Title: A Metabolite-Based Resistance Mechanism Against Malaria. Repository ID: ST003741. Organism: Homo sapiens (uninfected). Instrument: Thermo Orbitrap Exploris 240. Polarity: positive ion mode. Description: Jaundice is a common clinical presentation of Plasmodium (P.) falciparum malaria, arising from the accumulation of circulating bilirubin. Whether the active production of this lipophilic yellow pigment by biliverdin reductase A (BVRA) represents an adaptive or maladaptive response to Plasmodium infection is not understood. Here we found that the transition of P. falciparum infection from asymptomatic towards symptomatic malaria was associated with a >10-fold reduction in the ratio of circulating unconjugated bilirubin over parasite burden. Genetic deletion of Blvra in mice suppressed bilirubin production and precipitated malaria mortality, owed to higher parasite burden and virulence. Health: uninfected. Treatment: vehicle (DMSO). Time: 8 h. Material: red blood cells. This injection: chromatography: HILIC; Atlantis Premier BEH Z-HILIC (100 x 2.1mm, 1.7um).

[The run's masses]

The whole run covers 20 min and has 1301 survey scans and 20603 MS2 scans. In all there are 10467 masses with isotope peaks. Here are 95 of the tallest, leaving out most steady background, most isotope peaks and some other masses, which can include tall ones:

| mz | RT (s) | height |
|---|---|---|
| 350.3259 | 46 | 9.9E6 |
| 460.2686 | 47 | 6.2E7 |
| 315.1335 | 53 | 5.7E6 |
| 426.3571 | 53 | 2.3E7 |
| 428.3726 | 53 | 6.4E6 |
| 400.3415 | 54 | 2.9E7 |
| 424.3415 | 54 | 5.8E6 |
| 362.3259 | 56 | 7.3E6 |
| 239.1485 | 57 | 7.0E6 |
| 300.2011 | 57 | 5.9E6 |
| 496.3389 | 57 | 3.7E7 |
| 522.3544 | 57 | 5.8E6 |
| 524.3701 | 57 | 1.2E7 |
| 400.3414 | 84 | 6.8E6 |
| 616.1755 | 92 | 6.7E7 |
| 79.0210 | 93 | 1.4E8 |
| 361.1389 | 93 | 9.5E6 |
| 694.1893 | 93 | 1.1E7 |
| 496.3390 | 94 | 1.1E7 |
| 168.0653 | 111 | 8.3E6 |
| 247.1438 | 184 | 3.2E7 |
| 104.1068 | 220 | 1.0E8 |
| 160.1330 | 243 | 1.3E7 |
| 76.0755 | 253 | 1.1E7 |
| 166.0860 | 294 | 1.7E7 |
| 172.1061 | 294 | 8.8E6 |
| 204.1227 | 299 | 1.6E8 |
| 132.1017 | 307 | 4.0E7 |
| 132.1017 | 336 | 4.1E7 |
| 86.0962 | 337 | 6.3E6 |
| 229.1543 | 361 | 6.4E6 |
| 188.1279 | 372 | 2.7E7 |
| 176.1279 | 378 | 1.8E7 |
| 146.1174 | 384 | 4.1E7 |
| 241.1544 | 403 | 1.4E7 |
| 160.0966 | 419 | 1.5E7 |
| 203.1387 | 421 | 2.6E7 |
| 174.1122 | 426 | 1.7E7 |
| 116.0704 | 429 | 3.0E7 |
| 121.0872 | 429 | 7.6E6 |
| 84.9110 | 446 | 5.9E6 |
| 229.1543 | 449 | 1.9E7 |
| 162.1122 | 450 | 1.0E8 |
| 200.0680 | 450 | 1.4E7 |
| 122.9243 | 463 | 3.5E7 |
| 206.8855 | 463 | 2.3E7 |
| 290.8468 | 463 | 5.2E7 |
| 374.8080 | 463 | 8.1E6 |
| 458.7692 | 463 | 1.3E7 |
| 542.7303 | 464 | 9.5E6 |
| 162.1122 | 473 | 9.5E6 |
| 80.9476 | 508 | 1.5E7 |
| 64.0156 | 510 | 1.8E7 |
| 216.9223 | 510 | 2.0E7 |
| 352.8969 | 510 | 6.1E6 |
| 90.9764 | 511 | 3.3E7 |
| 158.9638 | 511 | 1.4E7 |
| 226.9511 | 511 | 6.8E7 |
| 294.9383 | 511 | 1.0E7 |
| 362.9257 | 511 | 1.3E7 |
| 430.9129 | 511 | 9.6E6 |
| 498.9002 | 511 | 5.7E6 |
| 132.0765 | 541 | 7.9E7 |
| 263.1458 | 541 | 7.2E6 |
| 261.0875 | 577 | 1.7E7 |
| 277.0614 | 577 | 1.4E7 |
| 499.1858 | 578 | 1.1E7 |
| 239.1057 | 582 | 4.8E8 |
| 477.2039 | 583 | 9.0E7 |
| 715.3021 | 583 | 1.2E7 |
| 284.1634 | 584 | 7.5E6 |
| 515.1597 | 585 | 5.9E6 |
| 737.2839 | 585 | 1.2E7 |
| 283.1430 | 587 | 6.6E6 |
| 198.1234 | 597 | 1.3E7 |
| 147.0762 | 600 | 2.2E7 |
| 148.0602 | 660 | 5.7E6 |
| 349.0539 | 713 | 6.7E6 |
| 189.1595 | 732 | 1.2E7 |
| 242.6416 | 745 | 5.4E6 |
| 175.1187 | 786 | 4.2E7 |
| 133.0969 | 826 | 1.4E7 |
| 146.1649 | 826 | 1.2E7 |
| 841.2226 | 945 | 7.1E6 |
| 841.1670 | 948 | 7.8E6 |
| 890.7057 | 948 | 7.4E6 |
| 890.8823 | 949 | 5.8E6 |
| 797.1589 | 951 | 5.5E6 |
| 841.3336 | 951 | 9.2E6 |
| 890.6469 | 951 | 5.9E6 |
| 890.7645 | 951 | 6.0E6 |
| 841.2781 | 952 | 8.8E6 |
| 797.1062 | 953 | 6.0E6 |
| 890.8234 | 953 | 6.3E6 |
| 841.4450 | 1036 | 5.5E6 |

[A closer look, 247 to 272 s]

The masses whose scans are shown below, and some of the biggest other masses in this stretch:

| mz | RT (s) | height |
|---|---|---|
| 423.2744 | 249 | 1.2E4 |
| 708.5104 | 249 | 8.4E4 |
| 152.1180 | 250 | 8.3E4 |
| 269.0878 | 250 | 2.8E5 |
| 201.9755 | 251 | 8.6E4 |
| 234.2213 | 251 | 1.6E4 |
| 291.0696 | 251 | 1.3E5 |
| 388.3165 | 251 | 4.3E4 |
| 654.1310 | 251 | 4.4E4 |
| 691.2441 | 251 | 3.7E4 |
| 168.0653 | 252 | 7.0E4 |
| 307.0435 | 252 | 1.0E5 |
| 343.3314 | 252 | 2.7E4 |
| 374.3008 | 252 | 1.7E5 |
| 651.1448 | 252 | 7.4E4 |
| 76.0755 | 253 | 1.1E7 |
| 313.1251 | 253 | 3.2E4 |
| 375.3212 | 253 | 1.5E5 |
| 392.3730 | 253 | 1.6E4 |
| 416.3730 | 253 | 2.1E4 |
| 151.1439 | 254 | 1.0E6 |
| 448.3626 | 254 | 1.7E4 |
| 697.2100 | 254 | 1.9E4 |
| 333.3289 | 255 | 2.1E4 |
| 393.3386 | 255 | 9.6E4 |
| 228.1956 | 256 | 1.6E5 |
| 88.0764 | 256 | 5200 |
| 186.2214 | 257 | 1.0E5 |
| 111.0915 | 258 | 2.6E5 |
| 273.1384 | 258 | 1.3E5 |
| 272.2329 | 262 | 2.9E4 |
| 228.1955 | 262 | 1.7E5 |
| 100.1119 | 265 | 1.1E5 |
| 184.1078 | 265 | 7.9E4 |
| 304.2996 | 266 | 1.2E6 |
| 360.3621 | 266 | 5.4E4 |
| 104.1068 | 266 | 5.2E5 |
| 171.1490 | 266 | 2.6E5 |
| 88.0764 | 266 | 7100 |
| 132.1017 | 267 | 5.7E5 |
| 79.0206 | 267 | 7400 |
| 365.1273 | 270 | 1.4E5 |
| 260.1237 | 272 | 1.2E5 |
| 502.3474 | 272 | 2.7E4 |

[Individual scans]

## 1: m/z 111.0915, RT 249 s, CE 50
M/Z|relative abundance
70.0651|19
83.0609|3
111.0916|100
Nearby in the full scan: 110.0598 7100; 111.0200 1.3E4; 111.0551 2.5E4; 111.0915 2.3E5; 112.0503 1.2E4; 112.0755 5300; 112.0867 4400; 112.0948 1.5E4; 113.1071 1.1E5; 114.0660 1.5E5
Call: The ion is C6H11N2+.
Peak assignments: 70.0651: C4H8N+ (C2H3N lost) | 83.0609: C4H7N2+ (C2H4 lost) | 111.0916: C6H11N2+ precursor

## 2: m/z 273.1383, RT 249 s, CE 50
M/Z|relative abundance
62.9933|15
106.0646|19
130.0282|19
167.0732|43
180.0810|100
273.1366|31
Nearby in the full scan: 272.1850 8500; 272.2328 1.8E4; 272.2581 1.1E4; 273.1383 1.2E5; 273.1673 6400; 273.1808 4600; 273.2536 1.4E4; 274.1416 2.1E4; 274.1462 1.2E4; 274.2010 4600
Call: Ion C19H17N2+, likely [M+H]+ of C19H16N2; structure open.
Peak assignments: 106.0646: C7H8N+ | 167.0732: C12H9N+• | 180.0810: C13H10N+ (C6H7N lost) | 273.1366: C19H17N2+ precursor

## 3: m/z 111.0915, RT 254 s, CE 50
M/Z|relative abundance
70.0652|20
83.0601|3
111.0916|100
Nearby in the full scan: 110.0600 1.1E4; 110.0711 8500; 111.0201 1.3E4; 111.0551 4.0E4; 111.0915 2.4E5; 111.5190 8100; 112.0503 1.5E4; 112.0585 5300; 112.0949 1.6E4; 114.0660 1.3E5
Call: The ion is C6H11N2+.
Peak assignments: 70.0652: C4H8N+ (C2H3N lost) | 83.0601: C4H7N2+ (C2H4 lost) | 111.0916: C6H11N2+ precursor

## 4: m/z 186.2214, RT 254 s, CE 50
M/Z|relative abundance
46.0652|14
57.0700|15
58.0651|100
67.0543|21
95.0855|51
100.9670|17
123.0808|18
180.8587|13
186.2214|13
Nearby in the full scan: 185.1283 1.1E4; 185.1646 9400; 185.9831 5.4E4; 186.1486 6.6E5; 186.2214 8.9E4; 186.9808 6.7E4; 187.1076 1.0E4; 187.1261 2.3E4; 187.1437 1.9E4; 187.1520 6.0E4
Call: The ion is C12H28N+. Class: Organonitrogen compounds.
Peak assignments: 46.0652: C2H8N+ | 57.0700: C4H9+ | 58.0651: C3H8N+ | 186.2214: C12H28N+ precursor

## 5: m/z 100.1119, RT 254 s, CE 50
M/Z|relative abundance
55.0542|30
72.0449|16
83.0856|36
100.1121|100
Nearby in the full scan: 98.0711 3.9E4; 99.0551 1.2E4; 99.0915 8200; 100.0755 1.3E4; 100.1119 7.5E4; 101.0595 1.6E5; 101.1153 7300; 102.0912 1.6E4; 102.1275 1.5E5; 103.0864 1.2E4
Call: The ion is C6H14N+. Class: Organonitrogen compounds.
Peak assignments: 55.0542: C4H7+ (C2H7N lost) | 83.0856: C6H11+ (NH3 lost) | 100.1121: C6H14N+ precursor

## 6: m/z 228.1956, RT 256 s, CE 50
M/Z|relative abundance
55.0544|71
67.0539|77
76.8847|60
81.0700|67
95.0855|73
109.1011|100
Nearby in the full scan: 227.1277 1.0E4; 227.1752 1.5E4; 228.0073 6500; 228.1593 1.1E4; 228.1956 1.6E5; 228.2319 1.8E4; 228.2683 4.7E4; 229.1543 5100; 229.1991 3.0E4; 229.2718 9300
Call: The ion is C13H26NO2+.
Peak assignments: 55.0544: C4H7+ | 67.0539: C5H7+ | 81.0700: C6H9+ | 95.0855: C7H11+ | 109.1011: C8H13+

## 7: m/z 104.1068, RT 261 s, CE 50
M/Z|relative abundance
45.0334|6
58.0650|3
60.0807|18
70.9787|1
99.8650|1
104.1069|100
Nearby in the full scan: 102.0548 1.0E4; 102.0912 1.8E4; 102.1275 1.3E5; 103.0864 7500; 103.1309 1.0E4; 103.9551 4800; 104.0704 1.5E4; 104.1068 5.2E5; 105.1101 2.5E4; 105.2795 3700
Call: The ion is C5H14NO+. Class: Organonitrogen compounds.
Peak assignments: 45.0334: C2H5O+ (C3H9N lost) | 58.0650: C3H8N+ (C2H6O lost) | 60.0807: C3H10N+ (C2H4O lost) | 104.1069: C5H14NO+ precursor

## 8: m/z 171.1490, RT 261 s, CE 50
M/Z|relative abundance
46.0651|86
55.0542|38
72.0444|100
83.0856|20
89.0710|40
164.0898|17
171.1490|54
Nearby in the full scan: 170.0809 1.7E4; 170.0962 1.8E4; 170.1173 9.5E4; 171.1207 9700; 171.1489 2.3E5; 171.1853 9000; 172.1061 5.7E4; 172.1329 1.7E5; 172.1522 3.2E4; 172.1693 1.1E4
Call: 3-Cyclohexyl-1,1-dimethylurea, CN(C)C(=O)NC1CCCCC1; C9H18N2O, [M+H]+. No standard was run.
Chance of each structure for C9H18N2O [M+H]+: 3-Cyclohexyl-1,1-dimethylurea, CN(C)C(=O)NC1CCCCC1 (92%) | other (8%)
Peak assignments: 46.0651: C2H8N+ | 55.0542: C4H7+ | 72.0444: C3H6NO+ (C6H13N lost) | 83.0856: C6H11+ (C3H8N2O lost) | 89.0710: C3H9N2O+ (C6H10 lost) | 171.1490: C9H19N2O+ precursor

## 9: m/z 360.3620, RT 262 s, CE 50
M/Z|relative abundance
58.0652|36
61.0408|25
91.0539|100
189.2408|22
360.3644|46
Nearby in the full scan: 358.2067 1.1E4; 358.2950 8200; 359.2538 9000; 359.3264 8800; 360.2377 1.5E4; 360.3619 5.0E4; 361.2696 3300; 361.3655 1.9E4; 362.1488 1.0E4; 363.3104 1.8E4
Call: The ion is C25H46N+. Class: Benzene and substituted derivatives.
Peak assignments: 58.0652: C3H8N+ | 91.0539: C7H7+ | 360.3644: C25H46N+ precursor

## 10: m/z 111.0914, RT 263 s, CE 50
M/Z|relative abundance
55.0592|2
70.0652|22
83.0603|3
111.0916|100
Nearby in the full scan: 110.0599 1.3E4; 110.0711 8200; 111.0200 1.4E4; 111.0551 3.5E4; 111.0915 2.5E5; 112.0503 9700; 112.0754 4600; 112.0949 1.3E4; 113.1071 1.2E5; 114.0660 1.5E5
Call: The ion is C6H11N2+.
Peak assignments: 70.0652: C4H8N+ (C2H3N lost) | 83.0603: C4H7N2+ (C2H4 lost) | 111.0916: C6H11N2+ precursor

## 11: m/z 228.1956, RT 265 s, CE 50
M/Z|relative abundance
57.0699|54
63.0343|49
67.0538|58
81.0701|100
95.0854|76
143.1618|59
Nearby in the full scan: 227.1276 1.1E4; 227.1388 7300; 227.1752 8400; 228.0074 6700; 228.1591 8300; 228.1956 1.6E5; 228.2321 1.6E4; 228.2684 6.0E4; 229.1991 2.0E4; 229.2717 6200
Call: The ion is C13H26NO2+.
Peak assignments: 57.0699: C4H9+ | 67.0538: C5H7+ | 81.0701: C6H9+ | 95.0854: C7H11+

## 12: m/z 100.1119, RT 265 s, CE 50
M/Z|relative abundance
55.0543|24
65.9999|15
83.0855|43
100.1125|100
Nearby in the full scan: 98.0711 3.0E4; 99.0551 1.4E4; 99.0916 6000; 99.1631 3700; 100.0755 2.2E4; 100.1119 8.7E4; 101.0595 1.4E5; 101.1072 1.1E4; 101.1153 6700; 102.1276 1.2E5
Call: The ion is C6H14N+.
Peak assignments: 55.0543: C4H7+ (C2H7N lost) | 83.0855: C6H11+ (NH3 lost) | 100.1125: C6H14N+ precursor

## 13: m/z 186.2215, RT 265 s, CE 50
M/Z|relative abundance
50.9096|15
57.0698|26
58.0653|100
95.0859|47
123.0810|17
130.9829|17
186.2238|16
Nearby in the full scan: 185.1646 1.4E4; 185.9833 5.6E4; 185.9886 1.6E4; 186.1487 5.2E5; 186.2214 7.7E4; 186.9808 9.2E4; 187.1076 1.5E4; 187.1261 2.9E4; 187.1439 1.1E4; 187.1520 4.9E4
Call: The ion is C12H28N+. Class: Organonitrogen compounds.
Peak assignments: 57.0698: C4H9+ | 58.0653: C3H8N+

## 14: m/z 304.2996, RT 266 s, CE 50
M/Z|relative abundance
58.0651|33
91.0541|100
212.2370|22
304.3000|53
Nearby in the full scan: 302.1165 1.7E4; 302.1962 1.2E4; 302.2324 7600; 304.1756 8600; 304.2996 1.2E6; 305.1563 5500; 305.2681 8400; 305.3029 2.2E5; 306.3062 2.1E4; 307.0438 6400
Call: [M]+ of C21H38N: Benzododecinium, CCCCCCCCCCCC[N+](C)(C)Cc1ccccc1, or an isomer much like it.
Peak assignments: 58.0651: C3H8N+ | 91.0541: C7H7+ | 212.2370: C14H30N+ (C7H8 lost) | 304.3000: C21H38N+ precursor

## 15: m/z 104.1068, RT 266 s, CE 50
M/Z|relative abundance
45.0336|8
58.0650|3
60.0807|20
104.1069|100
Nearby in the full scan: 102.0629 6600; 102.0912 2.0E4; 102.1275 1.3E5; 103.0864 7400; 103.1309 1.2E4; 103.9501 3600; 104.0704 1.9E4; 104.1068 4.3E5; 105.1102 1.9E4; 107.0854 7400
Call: Choline, C[N+](C)(C)CCO; C5H14NO, [M]+. No standard was run.
Chance of each structure for C5H14NO [M]+: Choline, C[N+](C)(C)CCO (95%) | other (5%)
Peak assignments: 45.0336: C2H5O+ (C3H9N lost) | 58.0650: C3H8N+ dimethyliminium | 60.0807: C3H10N+ protonated trimethylamine | 104.1069: C5H14NO+ precursor

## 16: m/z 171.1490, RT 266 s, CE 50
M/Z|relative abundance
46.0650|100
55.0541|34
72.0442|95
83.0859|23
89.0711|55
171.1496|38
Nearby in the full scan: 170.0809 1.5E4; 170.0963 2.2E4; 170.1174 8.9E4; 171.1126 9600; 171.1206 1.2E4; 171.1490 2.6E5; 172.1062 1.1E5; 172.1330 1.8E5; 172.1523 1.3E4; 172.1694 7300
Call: 3-Cyclohexyl-1,1-dimethylurea, CN(C)C(=O)NC1CCCCC1; C9H18N2O, [M+H]+. No standard was run.
Chance of each structure for C9H18N2O [M+H]+: 3-Cyclohexyl-1,1-dimethylurea, CN(C)C(=O)NC1CCCCC1 (92%) | other (8%)
Peak assignments: 46.0650: C2H8N+ | 55.0541: C4H7+ | 72.0442: C3H6NO+ (C6H13N lost) | 83.0859: C6H11+ (C3H8N2O lost) | 89.0711: C3H9N2O+ (C6H10 lost) | 171.1496: C9H19N2O+ precursor

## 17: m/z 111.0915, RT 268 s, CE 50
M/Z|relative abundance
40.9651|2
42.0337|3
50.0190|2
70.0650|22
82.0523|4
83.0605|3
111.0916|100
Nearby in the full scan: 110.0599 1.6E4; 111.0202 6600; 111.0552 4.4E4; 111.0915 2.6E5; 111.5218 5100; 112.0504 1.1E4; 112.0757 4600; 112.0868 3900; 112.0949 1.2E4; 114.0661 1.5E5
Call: The ion is C6H11N2+.
Peak assignments: 42.0337: C2H4N+ (C4H7N lost) | 70.0650: C4H8N+ (C2H3N lost) | 83.0605: C4H7N2+ (C2H4 lost) | 111.0916: C6H11N2+ precursor

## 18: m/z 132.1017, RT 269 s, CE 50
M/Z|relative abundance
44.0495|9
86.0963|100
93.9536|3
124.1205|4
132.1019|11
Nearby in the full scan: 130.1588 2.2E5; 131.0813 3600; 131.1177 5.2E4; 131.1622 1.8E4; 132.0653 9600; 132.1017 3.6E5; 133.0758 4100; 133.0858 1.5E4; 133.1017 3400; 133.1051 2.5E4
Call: Ion C6H14NO2+, likely [M+H]+ of C6H13NO2; structure open. Class: Carboxylic acids and derivatives.
Chance of each structure for C6H13NO2 [M+H]+: Leucine, CC(C)CC(N)C(=O)O (14%) | Norleucine, CCCCC(N)C(=O)O (3%) | other (83%)
Peak assignments: 44.0495: C2H6N+ (C4H8O2 lost) | 86.0963: C5H12N+ (CH2O2 lost) | 132.1019: C6H14NO2+ precursor

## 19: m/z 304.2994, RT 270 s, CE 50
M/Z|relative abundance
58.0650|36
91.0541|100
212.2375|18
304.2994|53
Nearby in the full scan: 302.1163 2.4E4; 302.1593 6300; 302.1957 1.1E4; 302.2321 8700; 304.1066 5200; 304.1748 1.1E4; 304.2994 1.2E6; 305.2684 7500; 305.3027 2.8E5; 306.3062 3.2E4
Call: The ion is C21H38N+.
Peak assignments: 58.0650: C3H8N+ | 91.0541: C7H7+ | 212.2375: C14H30N+ (C7H8 lost) | 304.2994: C21H38N+ precursor

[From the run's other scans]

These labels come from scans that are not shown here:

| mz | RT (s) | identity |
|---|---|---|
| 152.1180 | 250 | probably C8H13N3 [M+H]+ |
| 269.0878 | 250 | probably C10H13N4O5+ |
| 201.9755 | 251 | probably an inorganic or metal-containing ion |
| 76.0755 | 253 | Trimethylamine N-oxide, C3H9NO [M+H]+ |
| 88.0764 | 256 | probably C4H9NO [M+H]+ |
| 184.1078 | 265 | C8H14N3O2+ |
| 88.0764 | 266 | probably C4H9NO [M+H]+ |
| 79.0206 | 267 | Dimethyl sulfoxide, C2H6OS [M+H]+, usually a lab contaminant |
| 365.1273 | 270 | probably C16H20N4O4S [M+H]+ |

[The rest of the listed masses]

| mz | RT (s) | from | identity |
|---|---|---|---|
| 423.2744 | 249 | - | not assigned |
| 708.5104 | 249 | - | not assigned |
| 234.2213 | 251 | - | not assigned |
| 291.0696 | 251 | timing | probably [M+Na]+ of the molecule that gives 269.0878 (C10H12N4O5) |
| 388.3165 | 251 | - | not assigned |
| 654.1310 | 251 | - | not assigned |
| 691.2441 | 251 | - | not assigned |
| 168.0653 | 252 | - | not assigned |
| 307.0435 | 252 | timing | probably [M+K]+ of the molecule that gives 269.0878 (C10H12N4O5) |
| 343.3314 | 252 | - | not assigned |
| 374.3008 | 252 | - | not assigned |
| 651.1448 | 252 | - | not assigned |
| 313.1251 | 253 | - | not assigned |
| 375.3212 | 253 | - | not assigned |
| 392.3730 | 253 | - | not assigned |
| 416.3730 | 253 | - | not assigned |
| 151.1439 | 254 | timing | probably [2M+H]+ of the molecule that gives 76.0755 (Trimethylamine N-oxide) |
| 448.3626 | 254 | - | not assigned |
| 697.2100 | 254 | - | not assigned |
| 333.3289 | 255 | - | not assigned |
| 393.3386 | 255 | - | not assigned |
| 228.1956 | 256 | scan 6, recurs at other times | C13H26NO2+ (perhaps background, or a peak's tail) |
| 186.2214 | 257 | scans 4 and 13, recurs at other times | C12H28N+ (perhaps background, or a peak's tail) |
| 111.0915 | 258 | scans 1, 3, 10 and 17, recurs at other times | C6H11N2+ (perhaps background, or a peak's tail) |
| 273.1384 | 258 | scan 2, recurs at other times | probably C19H16N2 [M+H]+ (perhaps background, or a peak's tail) |
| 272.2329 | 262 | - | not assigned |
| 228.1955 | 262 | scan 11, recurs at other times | C13H26NO2+ (perhaps background, or a peak's tail) |
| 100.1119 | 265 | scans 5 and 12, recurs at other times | C6H14N+ (perhaps background, or a peak's tail) |
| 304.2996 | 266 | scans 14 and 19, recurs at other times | Benzododecinium or an isomer, C21H38N [M]+, usually a lab contaminant (perhaps background, or a peak's tail) |
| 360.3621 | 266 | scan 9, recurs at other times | C25H46N+ (perhaps background, or a peak's tail) |
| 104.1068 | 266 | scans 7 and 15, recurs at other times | Choline, C5H14NO [M]+ (perhaps background, or a peak's tail) |
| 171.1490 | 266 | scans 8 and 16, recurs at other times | 3-Cyclohexyl-1,1-dimethylurea, C9H18N2O [M+H]+ (perhaps background, or a peak's tail) |
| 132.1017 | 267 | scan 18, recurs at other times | probably C6H13NO2 [M+H]+ (perhaps background, or a peak's tail) |
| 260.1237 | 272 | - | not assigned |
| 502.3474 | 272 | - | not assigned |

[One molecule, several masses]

- At 250 s, 3 masses probably come from one molecule, C10H12N4O5: 269.0878 [M+H]+, 291.0696 [M+Na]+ and 307.0435 [M+K]+.
- At 253 s, 2 masses probably come from one molecule, Trimethylamine N-oxide (C3H9NO): 76.0755 [M+H]+ and 151.1439 [2M+H]+.